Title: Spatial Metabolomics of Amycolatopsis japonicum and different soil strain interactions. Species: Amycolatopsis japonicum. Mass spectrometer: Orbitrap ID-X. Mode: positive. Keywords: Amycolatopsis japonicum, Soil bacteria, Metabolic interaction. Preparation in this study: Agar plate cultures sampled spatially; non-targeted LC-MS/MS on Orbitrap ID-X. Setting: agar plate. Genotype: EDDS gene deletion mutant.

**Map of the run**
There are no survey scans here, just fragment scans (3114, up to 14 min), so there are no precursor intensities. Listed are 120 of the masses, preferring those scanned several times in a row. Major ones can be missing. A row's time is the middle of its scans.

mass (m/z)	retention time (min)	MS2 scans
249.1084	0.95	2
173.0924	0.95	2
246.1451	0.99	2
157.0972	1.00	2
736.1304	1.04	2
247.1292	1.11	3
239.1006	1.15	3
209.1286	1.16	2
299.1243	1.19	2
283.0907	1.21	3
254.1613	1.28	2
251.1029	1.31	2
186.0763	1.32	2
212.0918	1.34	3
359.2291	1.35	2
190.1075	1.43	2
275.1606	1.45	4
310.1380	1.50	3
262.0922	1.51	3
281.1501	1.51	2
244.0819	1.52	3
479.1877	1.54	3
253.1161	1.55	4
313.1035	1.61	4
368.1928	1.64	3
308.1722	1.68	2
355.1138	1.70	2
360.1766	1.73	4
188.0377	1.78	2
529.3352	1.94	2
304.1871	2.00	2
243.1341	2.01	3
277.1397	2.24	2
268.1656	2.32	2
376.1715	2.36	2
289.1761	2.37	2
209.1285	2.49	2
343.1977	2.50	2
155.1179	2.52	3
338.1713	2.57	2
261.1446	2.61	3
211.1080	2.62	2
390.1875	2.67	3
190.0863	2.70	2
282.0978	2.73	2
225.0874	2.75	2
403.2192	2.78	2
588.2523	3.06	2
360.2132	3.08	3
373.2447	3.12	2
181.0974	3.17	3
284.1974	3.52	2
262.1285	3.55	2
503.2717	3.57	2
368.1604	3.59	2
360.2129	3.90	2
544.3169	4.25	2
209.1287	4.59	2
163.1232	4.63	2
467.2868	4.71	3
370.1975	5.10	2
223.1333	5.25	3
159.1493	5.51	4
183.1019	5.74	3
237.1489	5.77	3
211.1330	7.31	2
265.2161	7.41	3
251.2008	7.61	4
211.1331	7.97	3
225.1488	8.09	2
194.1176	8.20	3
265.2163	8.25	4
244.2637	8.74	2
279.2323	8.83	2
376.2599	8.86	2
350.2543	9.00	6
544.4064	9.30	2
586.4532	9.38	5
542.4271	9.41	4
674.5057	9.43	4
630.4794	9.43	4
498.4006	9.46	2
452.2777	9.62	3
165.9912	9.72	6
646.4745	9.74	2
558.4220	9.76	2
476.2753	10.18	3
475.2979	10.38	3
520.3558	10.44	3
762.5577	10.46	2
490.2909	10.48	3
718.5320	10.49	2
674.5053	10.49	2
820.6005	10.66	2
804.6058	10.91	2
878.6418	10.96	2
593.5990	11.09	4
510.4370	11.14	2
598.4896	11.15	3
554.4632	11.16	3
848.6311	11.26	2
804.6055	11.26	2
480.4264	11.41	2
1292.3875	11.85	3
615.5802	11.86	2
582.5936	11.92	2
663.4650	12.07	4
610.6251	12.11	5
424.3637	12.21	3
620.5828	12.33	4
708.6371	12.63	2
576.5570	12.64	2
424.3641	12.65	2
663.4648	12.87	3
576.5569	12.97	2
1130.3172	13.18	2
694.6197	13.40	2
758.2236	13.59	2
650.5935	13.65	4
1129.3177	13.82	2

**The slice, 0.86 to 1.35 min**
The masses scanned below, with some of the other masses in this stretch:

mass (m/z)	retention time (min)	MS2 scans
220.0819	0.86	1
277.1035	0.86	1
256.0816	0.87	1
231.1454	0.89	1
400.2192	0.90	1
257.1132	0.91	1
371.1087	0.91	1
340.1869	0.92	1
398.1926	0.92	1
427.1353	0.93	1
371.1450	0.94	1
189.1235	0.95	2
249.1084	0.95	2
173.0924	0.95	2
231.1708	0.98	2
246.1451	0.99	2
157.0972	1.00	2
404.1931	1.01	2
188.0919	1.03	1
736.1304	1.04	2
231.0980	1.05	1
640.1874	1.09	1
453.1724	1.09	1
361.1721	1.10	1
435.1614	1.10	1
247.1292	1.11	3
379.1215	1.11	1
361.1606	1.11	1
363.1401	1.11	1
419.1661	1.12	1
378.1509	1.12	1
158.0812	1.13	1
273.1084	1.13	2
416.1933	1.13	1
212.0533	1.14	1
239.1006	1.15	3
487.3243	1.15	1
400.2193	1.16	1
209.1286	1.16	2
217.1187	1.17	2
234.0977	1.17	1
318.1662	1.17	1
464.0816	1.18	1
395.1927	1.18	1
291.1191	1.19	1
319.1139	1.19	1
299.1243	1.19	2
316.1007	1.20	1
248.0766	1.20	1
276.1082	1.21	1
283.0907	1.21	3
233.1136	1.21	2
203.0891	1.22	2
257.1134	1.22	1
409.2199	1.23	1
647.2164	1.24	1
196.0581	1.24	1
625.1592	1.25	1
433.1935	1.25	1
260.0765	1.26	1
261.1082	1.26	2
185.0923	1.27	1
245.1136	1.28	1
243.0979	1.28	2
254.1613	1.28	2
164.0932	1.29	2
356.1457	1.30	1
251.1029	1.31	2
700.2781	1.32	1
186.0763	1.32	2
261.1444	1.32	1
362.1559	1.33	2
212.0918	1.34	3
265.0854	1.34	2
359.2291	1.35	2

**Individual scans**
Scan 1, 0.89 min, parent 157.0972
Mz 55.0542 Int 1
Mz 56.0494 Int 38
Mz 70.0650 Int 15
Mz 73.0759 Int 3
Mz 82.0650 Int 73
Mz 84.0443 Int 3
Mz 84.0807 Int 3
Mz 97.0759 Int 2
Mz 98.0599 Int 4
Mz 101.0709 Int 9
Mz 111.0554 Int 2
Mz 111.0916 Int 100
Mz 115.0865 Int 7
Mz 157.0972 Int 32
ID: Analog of 5-hydroxyectoine (CC1=NC(C(=O)O)C(O)CN1); mass difference -1.9793, +CH2 -O. So [M+H]+ of C7H12N2O2. Treat the relationship as a lead only.

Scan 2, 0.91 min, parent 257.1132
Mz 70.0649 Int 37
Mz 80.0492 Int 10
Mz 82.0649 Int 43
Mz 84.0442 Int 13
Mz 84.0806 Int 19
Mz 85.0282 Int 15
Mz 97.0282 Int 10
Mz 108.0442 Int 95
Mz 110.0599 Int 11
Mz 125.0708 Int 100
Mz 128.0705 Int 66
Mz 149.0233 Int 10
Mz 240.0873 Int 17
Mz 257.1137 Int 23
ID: C11H17N2O5+; most likely C11H16N2O5 as [M+H]+. No structure assigned. Confidence 0.95.
Possible structures for C11H16N2O5 [M+H]+ (probability): 1-(beta-Ribofuranosyl)-1,4-dihydronicotinamide, NC(=O)C1=CN(C2OC(CO)C(O)C2O)C=CC1, p=0.31; O=C(NC1OC(CO)C(O)C1O)C1C=NC=CC1, p=0.05; something else, p=0.64

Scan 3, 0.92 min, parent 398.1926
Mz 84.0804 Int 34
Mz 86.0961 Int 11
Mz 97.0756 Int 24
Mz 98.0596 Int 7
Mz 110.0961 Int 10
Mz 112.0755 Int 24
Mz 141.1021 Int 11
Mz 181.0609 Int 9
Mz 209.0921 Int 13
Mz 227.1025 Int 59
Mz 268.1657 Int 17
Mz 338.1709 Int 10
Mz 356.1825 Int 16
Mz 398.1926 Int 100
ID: Best ion formula, uncertain: C18H28N3O7+. Confidence 0.89.

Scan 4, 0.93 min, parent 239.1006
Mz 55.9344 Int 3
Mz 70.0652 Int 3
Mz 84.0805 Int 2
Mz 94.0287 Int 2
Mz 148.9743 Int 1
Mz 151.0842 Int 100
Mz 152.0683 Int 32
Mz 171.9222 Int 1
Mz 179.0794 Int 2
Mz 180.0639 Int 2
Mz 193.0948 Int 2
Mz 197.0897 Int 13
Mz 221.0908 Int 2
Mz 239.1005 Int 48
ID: Best structure, with high confidence: 2,5-Bis(acetylamino)pentanoic acid, CC(=O)NCCCC(NC(C)=O)C(=O)O (C9H16N2O4, [M+Na]+). Confidence 0.93. Likely class: Carboxylic acids and derivatives.
Possible structures for C9H16N2O4 [M+Na]+ (probability): 2,5-Bis(acetylamino)pentanoic acid, CC(=O)NCCCC(NC(C)=O)C(=O)O, p=0.93; something else, p=0.07

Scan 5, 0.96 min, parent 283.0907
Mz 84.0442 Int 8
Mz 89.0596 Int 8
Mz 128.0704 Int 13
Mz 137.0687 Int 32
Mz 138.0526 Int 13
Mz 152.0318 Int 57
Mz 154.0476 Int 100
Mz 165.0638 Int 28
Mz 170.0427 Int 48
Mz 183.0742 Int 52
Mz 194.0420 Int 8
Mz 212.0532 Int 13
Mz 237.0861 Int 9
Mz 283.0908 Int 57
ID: Best ion formula, uncertain: C10H16N2NaO6+. This ion alone may not settle the call. Confidence 0.72.

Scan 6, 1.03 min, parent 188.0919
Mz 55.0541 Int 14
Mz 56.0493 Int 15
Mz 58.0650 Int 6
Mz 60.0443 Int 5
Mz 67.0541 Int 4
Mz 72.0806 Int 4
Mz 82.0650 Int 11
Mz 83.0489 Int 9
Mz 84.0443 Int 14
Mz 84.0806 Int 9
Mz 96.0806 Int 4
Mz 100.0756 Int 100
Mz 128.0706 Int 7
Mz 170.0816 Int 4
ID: C8H14NO4+; most likely C8H13NO4 as [M+H]+. No structure assigned. Confidence 0.71. Likely class: Carboxylic acids and derivatives.
Possible structures for C8H13NO4 [M+H]+ (probability): 6-acetamido-2-oxohexanoic acid, CC(=O)NCCCCC(=O)C(=O)O, p=0.14; 2-acetamido-6-oxohexanoic acid, CC(=O)NC(CCCC=O)C(=O)O, p=0.05; something else, p=0.81

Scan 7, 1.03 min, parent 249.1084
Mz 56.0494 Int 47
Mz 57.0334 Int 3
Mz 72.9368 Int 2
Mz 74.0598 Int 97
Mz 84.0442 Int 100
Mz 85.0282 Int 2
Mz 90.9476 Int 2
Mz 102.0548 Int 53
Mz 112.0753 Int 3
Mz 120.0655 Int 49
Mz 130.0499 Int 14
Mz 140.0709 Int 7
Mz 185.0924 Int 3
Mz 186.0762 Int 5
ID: Likely gamma-glutamylthreonine, CC(O)C(NC(=O)CCC(N)C(=O)O)C(=O)O (C9H16N2O6, [M+H]+). Confidence 0.77. Likely class: Carboxylic acids and derivatives.
Possible structures for C9H16N2O6 [M+H]+ (probability): gamma-glutamylthreonine, CC(O)C(NC(=O)CCC(N)C(=O)O)C(=O)O, p=0.77; something else, p=0.23

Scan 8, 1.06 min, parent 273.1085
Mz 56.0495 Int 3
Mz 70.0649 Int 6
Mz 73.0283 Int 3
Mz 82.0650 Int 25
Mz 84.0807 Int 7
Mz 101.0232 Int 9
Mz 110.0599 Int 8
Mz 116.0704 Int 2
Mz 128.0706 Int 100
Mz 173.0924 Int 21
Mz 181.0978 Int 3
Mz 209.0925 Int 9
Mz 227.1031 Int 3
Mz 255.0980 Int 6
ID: C11H17N2O6+; most likely C11H16N2O6 as [M+H]+. No structure assigned. Confidence 0.92. Likely class: Carboxylic acids and derivatives.
Possible structures (probability): O=C(O)CCC(=O)NC1CCCN(CC(=O)O)C1=O as [M+H]+ (in silico), p=0.10; N-succinyl-LL-2,6-diaminopimelic acid, NC(CCCC(NC(=O)CCC(=O)O)C(=O)O)C(=O)O as [M+H-H2O]+, p=0.09; something else, p=0.81

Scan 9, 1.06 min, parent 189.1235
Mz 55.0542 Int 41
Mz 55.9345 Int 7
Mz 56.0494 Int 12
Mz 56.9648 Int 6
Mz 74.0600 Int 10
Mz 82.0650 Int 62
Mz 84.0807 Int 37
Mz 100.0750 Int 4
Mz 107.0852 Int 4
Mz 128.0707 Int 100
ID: Ion formula C8H17N2O3+; adduct and structure open. Confidence 1.00.

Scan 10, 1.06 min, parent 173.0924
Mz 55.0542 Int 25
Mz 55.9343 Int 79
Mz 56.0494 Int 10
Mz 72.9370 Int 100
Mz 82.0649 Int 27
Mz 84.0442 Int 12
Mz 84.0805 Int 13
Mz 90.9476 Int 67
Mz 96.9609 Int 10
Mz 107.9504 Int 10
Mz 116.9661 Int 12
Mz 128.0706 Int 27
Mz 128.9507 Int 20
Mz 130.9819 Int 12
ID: C7H13N2O3+; most likely C7H12N2O3 as [M+H]+. No structure assigned. Some main peaks are unassigned, so the spectrum may be mixed.

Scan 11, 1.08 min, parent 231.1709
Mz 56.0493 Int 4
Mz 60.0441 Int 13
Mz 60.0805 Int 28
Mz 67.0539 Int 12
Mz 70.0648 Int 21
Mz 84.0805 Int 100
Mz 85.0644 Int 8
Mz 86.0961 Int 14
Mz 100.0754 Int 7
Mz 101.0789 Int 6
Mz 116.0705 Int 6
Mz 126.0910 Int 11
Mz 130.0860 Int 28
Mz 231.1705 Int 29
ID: Likely (5-acetamido-5-carboxypentyl)-trimethylazanium, CC(=O)NC(CCCC[N+](C)(C)C)C(=O)O (C11H23N2O3, [M]+). Confidence 0.73. Likely class: Carboxylic acids and derivatives.
Possible structures for C11H23N2O3 [M]+ (probability): (5-acetamido-5-carboxypentyl)-trimethylazanium, CC(=O)NC(CCCC[N+](C)(C)C)C(=O)O, p=0.73; something else, p=0.27

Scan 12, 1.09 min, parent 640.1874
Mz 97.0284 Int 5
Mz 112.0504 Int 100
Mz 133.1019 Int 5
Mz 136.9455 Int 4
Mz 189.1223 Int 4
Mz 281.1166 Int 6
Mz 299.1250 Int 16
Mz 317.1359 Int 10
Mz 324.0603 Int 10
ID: Ion formula C22H35N5O15P+; adduct and structure open. Confidence 0.99.

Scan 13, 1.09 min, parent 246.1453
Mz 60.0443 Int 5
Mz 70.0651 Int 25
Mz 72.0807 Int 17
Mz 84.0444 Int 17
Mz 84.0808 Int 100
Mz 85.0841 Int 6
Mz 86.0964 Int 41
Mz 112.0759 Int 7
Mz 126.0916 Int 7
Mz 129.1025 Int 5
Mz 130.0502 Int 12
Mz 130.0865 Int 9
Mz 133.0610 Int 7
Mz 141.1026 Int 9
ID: C10H20N3O4+; most likely C10H19N3O4 as [M+H]+. No structure assigned. Confidence 0.99. Likely class: Carboxylic acids and derivatives.

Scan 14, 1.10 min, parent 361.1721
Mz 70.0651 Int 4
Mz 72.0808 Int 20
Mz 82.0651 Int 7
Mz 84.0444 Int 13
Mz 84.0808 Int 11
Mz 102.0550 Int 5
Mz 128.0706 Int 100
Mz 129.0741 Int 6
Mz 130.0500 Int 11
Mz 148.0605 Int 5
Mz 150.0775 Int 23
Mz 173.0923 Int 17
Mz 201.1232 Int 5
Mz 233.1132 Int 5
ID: C14H25N4O7+; most likely C14H24N4O7 as [M+H]+. No structure assigned. Confidence 0.94.

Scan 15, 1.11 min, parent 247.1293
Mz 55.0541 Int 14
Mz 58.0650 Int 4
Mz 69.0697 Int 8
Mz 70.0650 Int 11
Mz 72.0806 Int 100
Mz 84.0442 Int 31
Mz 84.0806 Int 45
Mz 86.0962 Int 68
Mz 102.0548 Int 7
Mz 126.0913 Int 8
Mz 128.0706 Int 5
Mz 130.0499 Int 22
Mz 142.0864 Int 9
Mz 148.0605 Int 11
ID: C10H19N2O5+; most likely C10H18N2O5 as [M+H]+. No structure assigned. Confidence 0.98. Likely class: Carboxylic acids and derivatives.
Possible structures for C10H18N2O5 [M+H]+ (probability): gamma-glutamylvaline, CC(C)C(NC(=O)CCC(N)C(=O)O)C(=O)O, p=0.07; Val-Glu, CC(C)C(N)C(=O)NC(CCC(=O)O)C(=O)O, p=0.04; something else, p=0.89

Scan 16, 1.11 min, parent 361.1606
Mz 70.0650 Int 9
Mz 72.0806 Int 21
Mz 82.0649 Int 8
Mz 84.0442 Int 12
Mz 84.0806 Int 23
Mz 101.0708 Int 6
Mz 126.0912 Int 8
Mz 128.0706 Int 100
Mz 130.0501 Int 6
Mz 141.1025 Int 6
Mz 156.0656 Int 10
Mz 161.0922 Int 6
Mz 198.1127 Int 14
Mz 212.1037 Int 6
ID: Best ion formula, uncertain: C15H25N2O8+. Confidence 0.60. Likely class: Carboxylic acids and derivatives.

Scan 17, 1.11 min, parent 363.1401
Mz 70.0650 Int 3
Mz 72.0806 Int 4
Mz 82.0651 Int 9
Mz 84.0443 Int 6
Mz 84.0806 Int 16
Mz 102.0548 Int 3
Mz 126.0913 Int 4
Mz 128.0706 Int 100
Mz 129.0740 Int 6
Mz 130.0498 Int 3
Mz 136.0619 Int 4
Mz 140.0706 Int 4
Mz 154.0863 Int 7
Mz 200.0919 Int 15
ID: Best ion formula, uncertain: C14H23N2O9+. Confidence 0.70.

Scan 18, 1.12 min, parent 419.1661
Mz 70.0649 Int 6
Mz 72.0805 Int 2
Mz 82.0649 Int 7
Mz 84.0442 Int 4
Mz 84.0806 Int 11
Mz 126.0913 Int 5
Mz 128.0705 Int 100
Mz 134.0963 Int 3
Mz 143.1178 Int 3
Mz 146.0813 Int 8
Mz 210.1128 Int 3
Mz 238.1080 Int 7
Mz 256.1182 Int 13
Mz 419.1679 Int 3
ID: Best formula C17H26N2O10 as [M+H]+; not identified further.

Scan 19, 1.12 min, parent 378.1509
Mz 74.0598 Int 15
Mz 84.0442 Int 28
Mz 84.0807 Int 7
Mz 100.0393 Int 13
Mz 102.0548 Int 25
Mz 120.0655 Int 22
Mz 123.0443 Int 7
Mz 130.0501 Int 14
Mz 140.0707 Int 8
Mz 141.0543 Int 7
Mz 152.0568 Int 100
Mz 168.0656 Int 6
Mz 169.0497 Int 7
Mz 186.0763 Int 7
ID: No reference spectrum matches. No formula scored well. Small ions: 130.0501 C5H8NO3+, 120.0655 C4H10NO3+, 102.0548 C4H8NO2+, 84.0442 C4H6NO+, 74.0598 C3H8NO+.

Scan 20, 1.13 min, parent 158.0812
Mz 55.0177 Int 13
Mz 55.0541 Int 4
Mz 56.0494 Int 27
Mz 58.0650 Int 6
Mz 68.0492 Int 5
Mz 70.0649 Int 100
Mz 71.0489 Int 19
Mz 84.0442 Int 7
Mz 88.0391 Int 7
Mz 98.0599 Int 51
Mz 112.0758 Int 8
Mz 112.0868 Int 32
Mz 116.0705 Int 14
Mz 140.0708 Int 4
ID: C7H12NO3+; most likely C7H11NO3 as [M+H]+. No structure assigned. Confidence 0.81.

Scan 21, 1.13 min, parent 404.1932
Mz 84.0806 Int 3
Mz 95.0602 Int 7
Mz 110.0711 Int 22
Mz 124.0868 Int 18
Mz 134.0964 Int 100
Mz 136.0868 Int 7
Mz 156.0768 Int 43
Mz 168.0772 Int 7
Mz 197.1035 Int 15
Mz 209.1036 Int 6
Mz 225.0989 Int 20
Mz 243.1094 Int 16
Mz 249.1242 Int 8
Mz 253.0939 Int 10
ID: [M+H]+ of C19H25N5O5; a weak lead is CNC(Cc1ccccc1)C(=O)NC(CNC(Cc1c[nH]cn1)C(=O)O)C(=O)O or something close to it. Confidence 0.68. Likely class: Carboxylic acids and derivatives.

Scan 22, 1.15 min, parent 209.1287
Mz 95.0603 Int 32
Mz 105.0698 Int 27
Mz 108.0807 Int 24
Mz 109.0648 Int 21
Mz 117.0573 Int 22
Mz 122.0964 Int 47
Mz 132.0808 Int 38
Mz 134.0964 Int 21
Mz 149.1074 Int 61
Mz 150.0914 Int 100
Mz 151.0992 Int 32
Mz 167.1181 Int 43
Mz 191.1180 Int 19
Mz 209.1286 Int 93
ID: Ion formula C11H17N2O2+; adduct and structure open. Confidence 0.99.

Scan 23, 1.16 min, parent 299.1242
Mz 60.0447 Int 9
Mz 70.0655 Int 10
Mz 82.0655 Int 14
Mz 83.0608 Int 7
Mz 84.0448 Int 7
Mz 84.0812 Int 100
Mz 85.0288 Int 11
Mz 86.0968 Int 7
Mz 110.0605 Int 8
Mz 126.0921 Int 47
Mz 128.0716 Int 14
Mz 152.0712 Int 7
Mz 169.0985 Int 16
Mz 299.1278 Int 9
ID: Ion formula C13H19N2O6+; adduct and structure open. Confidence 0.96. Likely class: Carboxylic acids and derivatives. This scan alone may not settle the call.

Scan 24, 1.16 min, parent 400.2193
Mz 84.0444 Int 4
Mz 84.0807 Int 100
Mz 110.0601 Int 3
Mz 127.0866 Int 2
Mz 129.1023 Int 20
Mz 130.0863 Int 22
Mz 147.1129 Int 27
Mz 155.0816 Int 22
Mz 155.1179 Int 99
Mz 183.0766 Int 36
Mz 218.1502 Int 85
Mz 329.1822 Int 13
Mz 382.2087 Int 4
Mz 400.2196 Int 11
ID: C17H30N5O6+; most likely C17H29N5O6 as [M+H]+. No structure assigned. Confidence 0.73.

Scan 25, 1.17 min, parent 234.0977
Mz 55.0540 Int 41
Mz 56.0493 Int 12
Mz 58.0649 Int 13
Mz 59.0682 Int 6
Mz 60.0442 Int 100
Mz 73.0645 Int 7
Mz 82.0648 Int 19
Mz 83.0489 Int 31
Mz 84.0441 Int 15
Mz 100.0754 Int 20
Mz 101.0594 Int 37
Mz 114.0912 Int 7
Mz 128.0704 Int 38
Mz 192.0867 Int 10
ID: C9H16NO6+; most likely C9H15NO6 as [M+H]+. No structure assigned. Confidence 0.97.

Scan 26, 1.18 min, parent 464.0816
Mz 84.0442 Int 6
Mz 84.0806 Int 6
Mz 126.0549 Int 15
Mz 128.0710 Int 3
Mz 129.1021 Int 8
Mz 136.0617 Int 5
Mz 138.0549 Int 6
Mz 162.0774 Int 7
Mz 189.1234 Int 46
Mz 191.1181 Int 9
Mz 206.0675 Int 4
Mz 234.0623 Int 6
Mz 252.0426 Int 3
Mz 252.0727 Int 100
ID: Best structure, with high confidence: N(6)-(1,2-dicarboxyethyl)-AMP, O=C(O)CC(Nc1ncnc2c1ncn2C1OC(COP(=O)(O)O)C(O)C1O)C(=O)O (C14H18N5O11P, [M+H]+). Confidence 0.96. Likely class: Purine nucleotides.
Possible structures for C14H18N5O11P [M+H]+ (probability): N(6)-(1,2-dicarboxyethyl)-AMP, O=C(O)CC(Nc1ncnc2c1ncn2C1OC(COP(=O)(O)O)C(O)C1O)C(=O)O, p=0.96; something else, p=0.04

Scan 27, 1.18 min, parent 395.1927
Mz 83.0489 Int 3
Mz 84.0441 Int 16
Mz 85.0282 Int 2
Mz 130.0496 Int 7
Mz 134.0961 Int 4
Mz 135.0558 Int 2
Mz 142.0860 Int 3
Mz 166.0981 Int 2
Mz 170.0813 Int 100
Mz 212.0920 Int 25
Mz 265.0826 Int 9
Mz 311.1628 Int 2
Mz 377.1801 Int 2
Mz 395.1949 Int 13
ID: C18H27N4O6+; most likely C18H26N4O6 as [M+H]+. No structure assigned. Confidence 0.72.

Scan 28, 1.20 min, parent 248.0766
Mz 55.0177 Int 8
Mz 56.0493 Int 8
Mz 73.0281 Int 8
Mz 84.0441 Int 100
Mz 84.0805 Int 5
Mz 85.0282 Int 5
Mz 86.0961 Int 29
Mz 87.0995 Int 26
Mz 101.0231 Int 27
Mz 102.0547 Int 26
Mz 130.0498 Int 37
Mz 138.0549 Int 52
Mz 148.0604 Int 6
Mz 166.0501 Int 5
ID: C9H14NO7+; most likely C9H13NO7 as [M+H]+. No structure assigned. Confidence 1.00. Likely class: Carboxylic acids and derivatives.
Possible structures for C9H13NO7 [M+H]+ (probability): N(2)-Succinylglutamate, O=C(O)CCC(=O)NC(CCC(=O)O)C(=O)O, p=0.49; something else, p=0.51

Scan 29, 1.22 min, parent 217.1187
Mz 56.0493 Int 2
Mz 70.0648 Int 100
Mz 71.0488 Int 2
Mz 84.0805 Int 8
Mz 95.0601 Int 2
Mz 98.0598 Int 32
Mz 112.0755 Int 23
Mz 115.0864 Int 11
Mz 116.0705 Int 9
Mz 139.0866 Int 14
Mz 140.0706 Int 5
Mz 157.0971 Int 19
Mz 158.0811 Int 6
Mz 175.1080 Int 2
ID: This mass peaks at the same time as that of scan 4, and the two masses fit one molecule, C9H16N2O4, as [M+Na]+ there and [M+H]+ here. The ion is then C9H17N2O4+.
Possible structures for C9H16N2O4 [M+H]+ (probability): 2,5-Bis(acetylamino)pentanoic acid, CC(=O)NCCCC(NC(C)=O)C(=O)O, p=0.36; 5-amino-2-(diacetylamino)pentanoic acid, CC(=O)N(C(C)=O)C(CCCN)C(=O)O, p=0.03; something else, p=0.61

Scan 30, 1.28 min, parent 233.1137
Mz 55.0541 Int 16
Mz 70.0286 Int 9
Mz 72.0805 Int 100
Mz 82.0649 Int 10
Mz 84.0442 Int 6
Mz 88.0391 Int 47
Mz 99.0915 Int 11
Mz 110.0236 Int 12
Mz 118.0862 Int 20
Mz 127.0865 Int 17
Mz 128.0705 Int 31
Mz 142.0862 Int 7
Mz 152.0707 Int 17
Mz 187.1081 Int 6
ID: C9H17N2O5+; most likely C9H16N2O5 as [M+H]+. No structure assigned. Confidence 1.00. Likely class: Carboxylic acids and derivatives.
Possible structures for C9H16N2O5 [M+H]+ (probability): Aspartyl-Valine, CC(C)C(NC(=O)C(N)CC(=O)O)C(=O)O, p=0.14; something else, p=0.86

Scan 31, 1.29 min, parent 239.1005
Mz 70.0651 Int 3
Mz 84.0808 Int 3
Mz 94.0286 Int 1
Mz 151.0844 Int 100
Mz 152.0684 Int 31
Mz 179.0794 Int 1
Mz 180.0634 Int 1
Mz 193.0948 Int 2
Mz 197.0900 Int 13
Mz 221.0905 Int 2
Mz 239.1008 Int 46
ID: Best structure, with high confidence: 2,5-Bis(acetylamino)pentanoic acid, CC(=O)NCCCC(NC(C)=O)C(=O)O (C9H16N2O4, [M+Na]+). Confidence 0.93. Likely class: Carboxylic acids and derivatives.
Possible structures for C9H16N2O4 [M+Na]+ (probability): 2,5-Bis(acetylamino)pentanoic acid, CC(=O)NCCCC(NC(C)=O)C(=O)O, p=0.93; something else, p=0.07

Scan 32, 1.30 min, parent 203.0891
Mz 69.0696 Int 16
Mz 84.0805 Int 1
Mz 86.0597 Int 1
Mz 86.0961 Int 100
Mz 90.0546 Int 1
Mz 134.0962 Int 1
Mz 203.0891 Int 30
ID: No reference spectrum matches. No formula scored well. Small ions: 69.0696 C5H9+.

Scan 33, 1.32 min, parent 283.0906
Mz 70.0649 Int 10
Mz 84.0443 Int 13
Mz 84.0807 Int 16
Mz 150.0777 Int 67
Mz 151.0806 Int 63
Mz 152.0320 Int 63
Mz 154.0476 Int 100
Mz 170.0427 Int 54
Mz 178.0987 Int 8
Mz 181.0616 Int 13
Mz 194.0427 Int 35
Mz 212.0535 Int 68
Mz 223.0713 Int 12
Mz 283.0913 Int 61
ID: Ion formula C10H16N2NaO6+; adduct and structure open. This ion alone may not settle the call. Confidence 0.97.

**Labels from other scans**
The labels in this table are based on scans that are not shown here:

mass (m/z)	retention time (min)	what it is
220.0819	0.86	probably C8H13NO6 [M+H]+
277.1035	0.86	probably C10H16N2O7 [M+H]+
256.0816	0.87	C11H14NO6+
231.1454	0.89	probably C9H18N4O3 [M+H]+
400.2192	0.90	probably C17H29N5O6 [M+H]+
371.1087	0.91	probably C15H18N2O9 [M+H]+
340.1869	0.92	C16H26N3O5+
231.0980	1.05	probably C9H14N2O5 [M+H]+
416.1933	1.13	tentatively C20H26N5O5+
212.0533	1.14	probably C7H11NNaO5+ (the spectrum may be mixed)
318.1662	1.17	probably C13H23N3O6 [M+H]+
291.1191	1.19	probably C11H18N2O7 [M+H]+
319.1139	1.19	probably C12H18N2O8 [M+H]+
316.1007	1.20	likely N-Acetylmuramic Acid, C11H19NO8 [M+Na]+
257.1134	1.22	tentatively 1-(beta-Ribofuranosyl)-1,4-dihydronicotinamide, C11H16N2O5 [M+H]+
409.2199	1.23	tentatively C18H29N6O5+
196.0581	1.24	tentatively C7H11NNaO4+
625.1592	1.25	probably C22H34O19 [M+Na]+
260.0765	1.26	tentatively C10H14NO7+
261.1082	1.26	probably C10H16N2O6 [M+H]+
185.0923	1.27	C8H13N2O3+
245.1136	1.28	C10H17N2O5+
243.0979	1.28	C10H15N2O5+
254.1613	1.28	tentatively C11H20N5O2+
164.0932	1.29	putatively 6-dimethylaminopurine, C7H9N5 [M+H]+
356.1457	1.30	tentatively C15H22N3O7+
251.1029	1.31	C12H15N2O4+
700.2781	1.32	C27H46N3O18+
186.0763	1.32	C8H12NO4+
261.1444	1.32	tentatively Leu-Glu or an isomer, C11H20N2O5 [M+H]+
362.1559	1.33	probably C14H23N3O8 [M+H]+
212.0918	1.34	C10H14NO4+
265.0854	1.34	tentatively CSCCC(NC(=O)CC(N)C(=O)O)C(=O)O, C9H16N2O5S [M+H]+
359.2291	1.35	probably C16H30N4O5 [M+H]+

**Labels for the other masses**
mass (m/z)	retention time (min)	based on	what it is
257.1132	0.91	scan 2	probably C11H16N2O5 [M+H]+
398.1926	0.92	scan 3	tentatively C18H28N3O7+
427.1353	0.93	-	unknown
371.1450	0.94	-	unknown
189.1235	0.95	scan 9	C8H17N2O3+
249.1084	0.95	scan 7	likely gamma-glutamylthreonine, C9H16N2O6 [M+H]+
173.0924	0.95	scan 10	probably C7H12N2O3 [M+H]+ (the spectrum may be mixed)
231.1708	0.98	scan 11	likely (5-acetamido-5-carboxypentyl)-trimethylazanium, C11H23N2O3 [M]+
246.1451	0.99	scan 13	probably C10H19N3O4 [M+H]+
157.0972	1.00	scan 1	probably C7H12N2O2 [M+H]+
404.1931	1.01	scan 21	tentatively CNC(Cc1ccccc1)C(=O)NC(CNC(Cc1c[nH]cn1)C(=O)O)C(=O)O or an isomer, C19H25N5O5 [M+H]+
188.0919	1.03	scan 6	probably C8H13NO4 [M+H]+
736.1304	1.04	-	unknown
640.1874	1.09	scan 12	C22H35N5O15P+
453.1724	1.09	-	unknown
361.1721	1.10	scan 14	probably C14H24N4O7 [M+H]+
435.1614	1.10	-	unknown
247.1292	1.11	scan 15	probably C10H18N2O5 [M+H]+
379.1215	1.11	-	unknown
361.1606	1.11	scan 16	tentatively C15H25N2O8+
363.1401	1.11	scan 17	tentatively C14H23N2O9+
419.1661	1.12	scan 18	probably C17H26N2O10 [M+H]+
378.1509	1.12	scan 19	unknown
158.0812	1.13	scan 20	probably C7H11NO3 [M+H]+
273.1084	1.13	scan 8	probably C11H16N2O6 [M+H]+
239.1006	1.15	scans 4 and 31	2,5-Bis(acetylamino)pentanoic acid, C9H16N2O4 [M+Na]+
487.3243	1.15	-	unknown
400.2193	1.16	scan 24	probably C17H29N5O6 [M+H]+
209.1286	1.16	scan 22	C11H17N2O2+
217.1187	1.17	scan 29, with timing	probably [M+H]+ of the molecule that gives 239.1006 (2,5-Bis(acetylamino)pentanoic acid)
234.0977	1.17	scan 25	probably C9H15NO6 [M+H]+
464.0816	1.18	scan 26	N(6)-(1,2-dicarboxyethyl)-AMP, C14H18N5O11P [M+H]+
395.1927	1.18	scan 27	probably C18H26N4O6 [M+H]+
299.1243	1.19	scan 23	probably C13H19N2O6+
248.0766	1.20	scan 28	probably C9H13NO7 [M+H]+
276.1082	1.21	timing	probably [M+H-H2O]+ of the molecule that gives 316.1007 (likely N-Acetylmuramic Acid)
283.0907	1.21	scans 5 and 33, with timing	probably [M+Na]+ of the molecule that gives 261.1082 (C10H16N2O6)
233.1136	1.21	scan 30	probably C9H16N2O5 [M+H]+
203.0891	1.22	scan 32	unknown
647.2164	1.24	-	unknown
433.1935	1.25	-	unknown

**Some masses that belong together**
- At 1.15 min, 2 masses probably come from one molecule, 2,5-Bis(acetylamino)pentanoic acid (C9H16N2O4): 239.1006 [M+Na]+ and 217.1187 [M+H]+.
- At 1.20 min, 2 masses probably come from one molecule, likely N-Acetylmuramic Acid (C11H19NO8): 316.1007 [M+Na]+ and 276.1082 [M+H-H2O]+.
- At 1.26 min, 2 masses probably come from one molecule, C10H16N2O6: 261.1082 [M+H]+ and 283.0907 [M+Na]+.